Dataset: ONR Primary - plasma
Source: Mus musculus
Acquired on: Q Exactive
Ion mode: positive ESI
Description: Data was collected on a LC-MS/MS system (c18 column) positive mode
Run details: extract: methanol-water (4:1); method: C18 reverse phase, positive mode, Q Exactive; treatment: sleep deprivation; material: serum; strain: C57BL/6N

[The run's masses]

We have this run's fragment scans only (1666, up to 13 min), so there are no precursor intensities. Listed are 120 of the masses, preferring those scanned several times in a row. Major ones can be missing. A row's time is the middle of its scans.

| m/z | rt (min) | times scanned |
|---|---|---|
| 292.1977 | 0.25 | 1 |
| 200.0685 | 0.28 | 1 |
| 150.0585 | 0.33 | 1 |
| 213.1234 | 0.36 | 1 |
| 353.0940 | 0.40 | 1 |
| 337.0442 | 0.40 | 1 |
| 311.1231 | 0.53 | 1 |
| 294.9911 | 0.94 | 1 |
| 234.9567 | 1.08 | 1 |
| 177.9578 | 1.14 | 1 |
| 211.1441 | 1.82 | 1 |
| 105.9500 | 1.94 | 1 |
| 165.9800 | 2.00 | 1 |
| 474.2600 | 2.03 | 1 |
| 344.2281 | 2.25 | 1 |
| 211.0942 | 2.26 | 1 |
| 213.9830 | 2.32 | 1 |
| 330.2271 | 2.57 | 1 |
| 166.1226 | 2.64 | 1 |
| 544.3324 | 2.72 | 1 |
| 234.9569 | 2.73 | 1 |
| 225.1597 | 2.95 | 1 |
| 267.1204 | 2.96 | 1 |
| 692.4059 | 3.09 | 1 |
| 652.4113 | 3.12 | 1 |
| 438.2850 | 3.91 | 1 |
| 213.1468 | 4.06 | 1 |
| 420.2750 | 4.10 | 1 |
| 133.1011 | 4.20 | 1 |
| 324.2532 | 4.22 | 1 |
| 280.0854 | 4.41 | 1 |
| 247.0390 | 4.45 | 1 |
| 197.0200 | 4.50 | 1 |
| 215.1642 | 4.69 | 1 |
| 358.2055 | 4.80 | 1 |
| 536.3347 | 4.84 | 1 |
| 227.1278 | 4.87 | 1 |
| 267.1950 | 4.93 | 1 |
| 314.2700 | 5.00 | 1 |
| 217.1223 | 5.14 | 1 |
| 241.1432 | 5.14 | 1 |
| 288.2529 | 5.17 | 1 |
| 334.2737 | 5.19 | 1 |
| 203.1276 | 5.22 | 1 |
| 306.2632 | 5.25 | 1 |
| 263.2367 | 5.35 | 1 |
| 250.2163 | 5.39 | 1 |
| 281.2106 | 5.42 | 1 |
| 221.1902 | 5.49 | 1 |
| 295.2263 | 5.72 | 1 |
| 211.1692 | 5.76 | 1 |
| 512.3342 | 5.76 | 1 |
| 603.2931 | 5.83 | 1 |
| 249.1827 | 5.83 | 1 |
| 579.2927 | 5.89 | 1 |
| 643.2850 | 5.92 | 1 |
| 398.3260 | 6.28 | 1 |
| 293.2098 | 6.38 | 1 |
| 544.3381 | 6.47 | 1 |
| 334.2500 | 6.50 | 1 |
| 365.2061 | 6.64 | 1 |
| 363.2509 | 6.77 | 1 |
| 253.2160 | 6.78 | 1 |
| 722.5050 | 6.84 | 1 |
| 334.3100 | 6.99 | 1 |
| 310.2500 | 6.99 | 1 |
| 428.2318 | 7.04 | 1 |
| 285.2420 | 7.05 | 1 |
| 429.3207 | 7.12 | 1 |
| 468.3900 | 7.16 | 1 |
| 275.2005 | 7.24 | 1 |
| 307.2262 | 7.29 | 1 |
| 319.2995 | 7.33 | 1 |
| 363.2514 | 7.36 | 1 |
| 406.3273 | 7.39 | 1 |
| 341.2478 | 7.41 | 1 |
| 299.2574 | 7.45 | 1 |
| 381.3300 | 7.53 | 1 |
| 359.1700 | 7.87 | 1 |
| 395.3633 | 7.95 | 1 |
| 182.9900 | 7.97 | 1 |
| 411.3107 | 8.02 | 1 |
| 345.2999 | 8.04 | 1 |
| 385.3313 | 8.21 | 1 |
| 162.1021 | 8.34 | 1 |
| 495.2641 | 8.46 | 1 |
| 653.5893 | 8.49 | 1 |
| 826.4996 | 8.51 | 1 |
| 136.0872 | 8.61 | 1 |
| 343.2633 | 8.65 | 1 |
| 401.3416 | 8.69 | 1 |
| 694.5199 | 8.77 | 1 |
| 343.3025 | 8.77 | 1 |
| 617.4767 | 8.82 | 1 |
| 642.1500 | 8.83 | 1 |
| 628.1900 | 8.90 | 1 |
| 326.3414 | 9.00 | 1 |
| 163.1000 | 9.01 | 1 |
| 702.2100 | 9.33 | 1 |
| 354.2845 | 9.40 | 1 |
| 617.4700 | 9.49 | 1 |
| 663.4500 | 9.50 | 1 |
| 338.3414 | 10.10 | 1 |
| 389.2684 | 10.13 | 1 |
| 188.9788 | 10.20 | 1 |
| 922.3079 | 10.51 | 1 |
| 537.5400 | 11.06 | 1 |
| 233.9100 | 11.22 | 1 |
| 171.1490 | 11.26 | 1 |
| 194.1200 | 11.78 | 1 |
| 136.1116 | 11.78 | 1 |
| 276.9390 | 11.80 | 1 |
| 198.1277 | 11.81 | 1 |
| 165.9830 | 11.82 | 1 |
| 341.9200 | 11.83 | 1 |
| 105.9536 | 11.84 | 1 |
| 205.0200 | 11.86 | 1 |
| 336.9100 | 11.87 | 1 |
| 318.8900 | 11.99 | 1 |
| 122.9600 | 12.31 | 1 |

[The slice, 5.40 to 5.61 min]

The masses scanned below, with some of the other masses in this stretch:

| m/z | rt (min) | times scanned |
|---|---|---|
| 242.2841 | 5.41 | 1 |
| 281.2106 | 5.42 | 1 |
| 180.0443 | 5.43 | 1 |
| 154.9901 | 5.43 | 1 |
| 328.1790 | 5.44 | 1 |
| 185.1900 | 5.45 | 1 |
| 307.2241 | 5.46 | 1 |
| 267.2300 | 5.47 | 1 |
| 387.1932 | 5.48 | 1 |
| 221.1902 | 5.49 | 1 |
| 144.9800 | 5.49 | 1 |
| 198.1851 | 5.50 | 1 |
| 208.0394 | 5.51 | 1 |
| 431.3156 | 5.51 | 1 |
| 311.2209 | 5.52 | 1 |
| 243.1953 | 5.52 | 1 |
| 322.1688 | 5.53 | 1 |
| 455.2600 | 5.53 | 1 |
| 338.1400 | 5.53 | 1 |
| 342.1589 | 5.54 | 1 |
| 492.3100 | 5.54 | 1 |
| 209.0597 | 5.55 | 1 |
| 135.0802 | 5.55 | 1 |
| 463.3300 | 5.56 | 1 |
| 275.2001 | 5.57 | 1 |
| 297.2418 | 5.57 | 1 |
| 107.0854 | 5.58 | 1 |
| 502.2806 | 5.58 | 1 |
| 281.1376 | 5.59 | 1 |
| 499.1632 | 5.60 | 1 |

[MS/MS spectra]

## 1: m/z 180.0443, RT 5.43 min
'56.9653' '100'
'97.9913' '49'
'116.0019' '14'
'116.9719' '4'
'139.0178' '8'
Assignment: Reads as calcium adduct ion (CaC6H10N3O+).

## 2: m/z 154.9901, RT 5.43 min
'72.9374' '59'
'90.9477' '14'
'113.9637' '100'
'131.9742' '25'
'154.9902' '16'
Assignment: Reads as inorganic or metal-containing ion.

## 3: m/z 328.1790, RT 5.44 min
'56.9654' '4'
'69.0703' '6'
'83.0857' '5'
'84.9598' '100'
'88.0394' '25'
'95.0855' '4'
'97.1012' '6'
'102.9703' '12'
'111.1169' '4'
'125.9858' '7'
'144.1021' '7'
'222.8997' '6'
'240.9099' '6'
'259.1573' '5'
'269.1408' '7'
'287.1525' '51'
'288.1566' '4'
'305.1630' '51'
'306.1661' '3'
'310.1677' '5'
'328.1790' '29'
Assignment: Small ions: 144.1021 C7H14NO2+, 97.1012 C7H13+, 88.0394 C3H6NO2+, 69.0703 C5H9+.

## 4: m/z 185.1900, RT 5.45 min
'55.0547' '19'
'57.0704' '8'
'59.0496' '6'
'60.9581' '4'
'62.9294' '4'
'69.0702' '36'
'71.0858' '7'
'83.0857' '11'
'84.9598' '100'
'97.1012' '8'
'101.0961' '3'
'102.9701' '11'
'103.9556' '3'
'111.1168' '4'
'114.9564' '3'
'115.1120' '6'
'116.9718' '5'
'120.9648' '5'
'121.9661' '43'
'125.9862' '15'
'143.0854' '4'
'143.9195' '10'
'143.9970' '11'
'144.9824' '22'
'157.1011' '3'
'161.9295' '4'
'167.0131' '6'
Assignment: Tentative composition C12H25O+. Some main peaks are unassigned, so the spectrum may be mixed.

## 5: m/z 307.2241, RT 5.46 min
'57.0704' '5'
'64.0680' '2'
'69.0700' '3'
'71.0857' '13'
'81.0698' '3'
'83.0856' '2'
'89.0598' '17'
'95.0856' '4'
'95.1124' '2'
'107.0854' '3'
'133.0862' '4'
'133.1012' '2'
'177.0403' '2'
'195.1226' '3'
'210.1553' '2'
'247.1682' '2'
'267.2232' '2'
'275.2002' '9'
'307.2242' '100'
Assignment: Tentative composition C17H32NaO3+. A better scan would help confirm this.
Annotated peaks:
  57.0704 C4H9+
  69.0700 C5H9+
  71.0857 C5H11+
  81.0698 C6H9+
  83.0856 C6H11+
  95.0856 C7H11+
  107.0854 C8H11+
  133.1012 C10H13+
  307.2242 C17H32NaO3+ (precursor)

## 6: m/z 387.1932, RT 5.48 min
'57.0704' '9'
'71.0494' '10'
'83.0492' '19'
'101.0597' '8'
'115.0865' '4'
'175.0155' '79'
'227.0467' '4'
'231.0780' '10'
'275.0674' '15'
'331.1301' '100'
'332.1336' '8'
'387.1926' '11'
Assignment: Tentative composition C21H27N2O5+.
Annotated peaks:
  57.0704 C4H9+
  71.0494 C4H7O+
  83.0492 C5H7O+
  101.0597 C5H9O2+
  115.0865 C5H11N2O+
  275.0674 C13H11N2O5+
  331.1301 C17H19N2O5+ (C4H8 lost)
  387.1926 C21H27N2O5+ (precursor)

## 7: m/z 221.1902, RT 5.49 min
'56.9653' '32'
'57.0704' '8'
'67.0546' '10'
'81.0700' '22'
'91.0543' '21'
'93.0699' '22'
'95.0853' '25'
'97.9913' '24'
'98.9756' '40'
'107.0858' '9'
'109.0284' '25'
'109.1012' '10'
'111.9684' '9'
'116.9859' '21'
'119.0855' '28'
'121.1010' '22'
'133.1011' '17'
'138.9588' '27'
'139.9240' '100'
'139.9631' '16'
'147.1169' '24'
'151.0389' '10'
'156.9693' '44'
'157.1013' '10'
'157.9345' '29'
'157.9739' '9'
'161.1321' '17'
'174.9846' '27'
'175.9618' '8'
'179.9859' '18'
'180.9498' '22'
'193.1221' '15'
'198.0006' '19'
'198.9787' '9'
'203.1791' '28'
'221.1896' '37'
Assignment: Tentative composition C15H25O+. Some main peaks are unassigned, so the spectrum may be mixed.

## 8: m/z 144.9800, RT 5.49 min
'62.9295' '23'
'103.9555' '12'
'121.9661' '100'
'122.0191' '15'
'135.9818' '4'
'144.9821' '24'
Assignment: Reads as inorganic or metal-containing ion.

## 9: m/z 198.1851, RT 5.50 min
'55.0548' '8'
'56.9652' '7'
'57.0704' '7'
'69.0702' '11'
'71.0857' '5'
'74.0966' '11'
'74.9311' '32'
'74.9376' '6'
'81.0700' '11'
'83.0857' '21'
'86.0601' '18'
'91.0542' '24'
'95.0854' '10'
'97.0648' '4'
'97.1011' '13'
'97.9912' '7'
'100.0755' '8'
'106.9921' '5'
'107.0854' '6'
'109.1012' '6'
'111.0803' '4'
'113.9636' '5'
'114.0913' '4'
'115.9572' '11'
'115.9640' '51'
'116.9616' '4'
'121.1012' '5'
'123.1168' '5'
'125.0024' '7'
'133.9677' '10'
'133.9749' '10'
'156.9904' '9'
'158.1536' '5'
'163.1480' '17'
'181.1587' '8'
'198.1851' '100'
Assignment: Tentative composition C12H24NO+.
Annotated peaks:
  55.0548 C4H7+
  57.0704 C4H9+
  69.0702 C5H9+
  71.0857 C5H11+
  74.0966 C4H12N+
  81.0700 C6H9+
  83.0857 C6H11+
  86.0601 C4H8NO+
  91.0542 C7H7+
  95.0854 C7H11+
  97.0648 C6H9O+
  97.1011 C7H13+
  100.0755 C5H10NO+ (C7H14 lost)
  107.0854 C8H11+
  109.1012 C8H13+ (C4H11NO lost)
  111.0803 C7H11O+ (C5H13N lost)
  114.0913 C6H12NO+ (C6H12 lost)
  121.1012 C9H13+
  123.1168 C9H15+ (C3H9NO lost)
  158.1536 C9H20NO+ (C3H4 lost)
  163.1480 C12H19+ (H2O + NH3 lost)
  181.1587 C12H21O+ (NH3 lost)
  198.1851 C12H24NO+ (precursor)

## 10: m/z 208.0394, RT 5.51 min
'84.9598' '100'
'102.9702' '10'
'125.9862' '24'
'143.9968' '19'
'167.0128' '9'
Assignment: Reads as calcium adduct ion (CaC7H10N3O2+).

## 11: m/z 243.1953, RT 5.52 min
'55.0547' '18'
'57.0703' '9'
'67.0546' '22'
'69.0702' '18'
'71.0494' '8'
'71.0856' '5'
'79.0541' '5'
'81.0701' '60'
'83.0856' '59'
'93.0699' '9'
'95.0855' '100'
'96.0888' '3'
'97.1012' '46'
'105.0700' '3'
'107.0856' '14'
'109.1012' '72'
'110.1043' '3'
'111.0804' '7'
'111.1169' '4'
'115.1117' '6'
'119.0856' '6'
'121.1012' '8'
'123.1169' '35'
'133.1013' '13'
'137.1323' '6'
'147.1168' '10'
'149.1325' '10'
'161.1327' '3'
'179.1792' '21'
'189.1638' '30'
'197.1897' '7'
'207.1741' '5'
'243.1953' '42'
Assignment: Level 3: related to FA 18:2;O, with -C4H6 (-54.0470 Da). So [M+H]+ of C14H26O3. Treat the relationship as a lead only.
Annotated peaks:
  55.0547 C4H7+
  57.0703 C4H9+
  67.0546 C5H7+
  69.0702 C5H9+
  71.0494 C4H7O+
  71.0856 C5H11+
  79.0541 C6H7+
  81.0701 C6H9+
  83.0856 C6H11+
  93.0699 C7H9+
  95.0855 C7H11+
  97.1012 C7H13+
  105.0700 C8H9+
  107.0856 C8H11+
  109.1012 C8H13+
  111.0804 C7H11O+
  111.1169 C8H15+
  119.0856 C9H11+
  121.1012 C9H13+
  123.1169 C9H15+
  133.1013 C10H13+
  137.1323 C10H17+
  147.1168 C11H15+
  149.1325 C11H17+
  161.1327 C12H17+
  189.1638 C14H21+ (3 H2O lost)
  207.1741 C14H23O+ (2 H2O lost)
  243.1953 C14H27O3+ (precursor)

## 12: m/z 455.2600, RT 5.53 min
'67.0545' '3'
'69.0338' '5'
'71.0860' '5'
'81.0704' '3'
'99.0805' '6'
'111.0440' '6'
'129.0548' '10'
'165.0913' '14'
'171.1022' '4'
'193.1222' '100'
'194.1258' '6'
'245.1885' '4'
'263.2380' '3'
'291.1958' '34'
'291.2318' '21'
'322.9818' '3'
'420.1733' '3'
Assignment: Small ions: 129.0548 C6H9O3+, 111.0440 C6H7O2+, 99.0805 C6H11O+, 71.0860 C5H11+.

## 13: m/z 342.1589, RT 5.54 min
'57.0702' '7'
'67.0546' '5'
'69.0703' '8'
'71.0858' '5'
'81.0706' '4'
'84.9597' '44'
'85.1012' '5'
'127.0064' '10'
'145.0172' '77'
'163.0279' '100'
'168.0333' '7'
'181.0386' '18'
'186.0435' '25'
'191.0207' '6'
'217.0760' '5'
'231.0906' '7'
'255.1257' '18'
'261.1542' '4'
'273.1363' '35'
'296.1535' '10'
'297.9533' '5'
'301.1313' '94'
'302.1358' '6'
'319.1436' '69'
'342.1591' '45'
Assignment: Reads as metal adduct ion.

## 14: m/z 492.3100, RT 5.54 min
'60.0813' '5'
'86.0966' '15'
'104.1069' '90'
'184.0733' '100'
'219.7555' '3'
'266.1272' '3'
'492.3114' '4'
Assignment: LPC 16:2, C24H46NO7P, [M+H]+; lysophosphatidylcholine by its class-specific fragments.
Annotated peaks:
  60.0813 C3H10N+
  86.0966 C5H12N+
  104.1069 C5H14NO+
  184.0733 C5H15NO4P+
  492.3114 C24H47NO7P+ (precursor)

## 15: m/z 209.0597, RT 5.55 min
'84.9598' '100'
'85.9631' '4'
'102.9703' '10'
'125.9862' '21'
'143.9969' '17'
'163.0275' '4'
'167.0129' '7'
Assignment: Reads as calcium adduct ion (CaC8H13N2O2+).

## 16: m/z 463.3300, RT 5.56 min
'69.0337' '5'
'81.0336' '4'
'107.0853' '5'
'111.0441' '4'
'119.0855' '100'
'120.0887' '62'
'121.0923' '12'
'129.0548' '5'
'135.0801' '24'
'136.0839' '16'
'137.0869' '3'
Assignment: Small ions: 129.0548 C6H9O3+, 119.0855 C9H11+, 107.0853 C8H11+.

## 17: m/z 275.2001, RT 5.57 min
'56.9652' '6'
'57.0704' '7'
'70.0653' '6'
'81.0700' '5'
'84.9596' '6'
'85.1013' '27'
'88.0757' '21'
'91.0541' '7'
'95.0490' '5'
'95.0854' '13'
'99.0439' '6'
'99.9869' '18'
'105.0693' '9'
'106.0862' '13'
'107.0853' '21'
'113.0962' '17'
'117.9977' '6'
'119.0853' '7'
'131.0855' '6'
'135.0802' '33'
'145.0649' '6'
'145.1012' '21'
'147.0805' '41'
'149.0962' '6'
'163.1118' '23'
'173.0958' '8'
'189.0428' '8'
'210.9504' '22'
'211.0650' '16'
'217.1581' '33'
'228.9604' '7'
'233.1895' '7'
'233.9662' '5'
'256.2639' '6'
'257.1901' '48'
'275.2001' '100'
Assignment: Mass differences fit H2O to 257.1901, C2H2O to 233.1895. Small ions: 163.1118 C11H15O+, 149.0962 C10H13O+, 145.1012 C11H13+, 131.0855 C10H11+, 119.0853 C9H11+, 113.0962 C7H13O+, 107.0853 C8H11+, 105.0693 C8H9+, 99.0439 C5H7O2+, 95.0854 C7H11+, 95.0490 C6H7O+, 91.0541 C7H7+, 85.1013 C6H13+, 81.0700 C6H9+, 70.0653 C4H8N+, 57.0704 C4H9+.

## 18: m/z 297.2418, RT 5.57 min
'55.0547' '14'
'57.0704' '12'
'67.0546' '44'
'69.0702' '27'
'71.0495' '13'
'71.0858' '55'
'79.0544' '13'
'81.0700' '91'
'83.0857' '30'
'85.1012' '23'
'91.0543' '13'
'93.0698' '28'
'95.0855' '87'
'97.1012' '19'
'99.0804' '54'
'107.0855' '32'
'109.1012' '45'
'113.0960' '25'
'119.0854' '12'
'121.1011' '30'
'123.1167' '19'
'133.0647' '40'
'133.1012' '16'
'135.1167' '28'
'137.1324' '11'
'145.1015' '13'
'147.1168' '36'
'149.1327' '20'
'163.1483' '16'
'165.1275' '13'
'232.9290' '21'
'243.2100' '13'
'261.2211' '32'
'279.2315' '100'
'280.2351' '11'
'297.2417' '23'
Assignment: Composition C18H33O3+; not identified further.
Annotated peaks:
  55.0547 C4H7+
  57.0704 C4H9+
  67.0546 C5H7+
  69.0702 C5H9+
  71.0495 C4H7O+
  71.0858 C5H11+
  79.0544 C6H7+
  81.0700 C6H9+
  83.0857 C6H11+
  85.1012 C6H13+
  91.0543 C7H7+
  93.0698 C7H9+
  95.0855 C7H11+
  97.1012 C7H13+
  99.0804 C6H11O+
  107.0855 C8H11+
  109.1012 C8H13+
  113.0960 C7H13O+
  119.0854 C9H11+
  121.1011 C9H13+
  123.1167 C9H15+
  133.0647 C9H9O+
  133.1012 C10H13+
  135.1167 C10H15+
  137.1324 C10H17+
  145.1015 C11H13+
  147.1168 C11H15+
  149.1327 C11H17+
  163.1483 C12H19+
  165.1275 C11H17O+
  243.2100 C18H27+ (3 H2O lost)
  261.2211 C18H29O+ (2 H2O lost)
  279.2315 C18H31O2+ (H2O lost)
  297.2417 C18H33O3+ (precursor)

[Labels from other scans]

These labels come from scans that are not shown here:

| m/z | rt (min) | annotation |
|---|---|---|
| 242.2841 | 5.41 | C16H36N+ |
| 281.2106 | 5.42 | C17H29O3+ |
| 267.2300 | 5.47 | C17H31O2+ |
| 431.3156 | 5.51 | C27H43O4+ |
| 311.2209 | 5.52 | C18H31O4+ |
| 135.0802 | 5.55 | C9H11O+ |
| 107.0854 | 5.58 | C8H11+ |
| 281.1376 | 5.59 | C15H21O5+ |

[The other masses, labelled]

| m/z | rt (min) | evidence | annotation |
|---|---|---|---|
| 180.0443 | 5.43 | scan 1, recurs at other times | probably a calcium adduct ion (perhaps background, or a peak's tail) |
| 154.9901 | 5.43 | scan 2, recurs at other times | probably an inorganic or metal-containing ion (perhaps background, or a peak's tail) |
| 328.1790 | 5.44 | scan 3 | unassigned |
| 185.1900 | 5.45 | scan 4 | tentatively C12H25O+ (the spectrum may be mixed) |
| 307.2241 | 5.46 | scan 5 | tentatively C17H32NaO3+ |
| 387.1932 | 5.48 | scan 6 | tentatively C21H27N2O5+ |
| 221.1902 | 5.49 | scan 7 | tentatively C15H25O+ (the spectrum may be mixed) |
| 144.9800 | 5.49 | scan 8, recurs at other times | probably an inorganic or metal-containing ion (perhaps background, or a peak's tail) |
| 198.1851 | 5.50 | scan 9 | tentatively C12H24NO+ |
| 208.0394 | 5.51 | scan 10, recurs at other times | probably a calcium adduct ion (perhaps background, or a peak's tail) |
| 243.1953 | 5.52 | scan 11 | probably C14H26O3 [M+H]+ |
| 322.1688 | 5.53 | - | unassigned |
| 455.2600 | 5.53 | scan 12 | unassigned |
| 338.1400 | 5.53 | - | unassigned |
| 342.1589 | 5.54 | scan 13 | probably a metal adduct ion |
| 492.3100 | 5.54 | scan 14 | LPC 16:2, C24H46NO7P [M+H]+ |
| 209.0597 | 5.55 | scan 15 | probably a calcium adduct ion |
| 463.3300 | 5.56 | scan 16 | unassigned |
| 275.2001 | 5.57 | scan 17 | unassigned |
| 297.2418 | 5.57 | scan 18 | C18H33O3+ |
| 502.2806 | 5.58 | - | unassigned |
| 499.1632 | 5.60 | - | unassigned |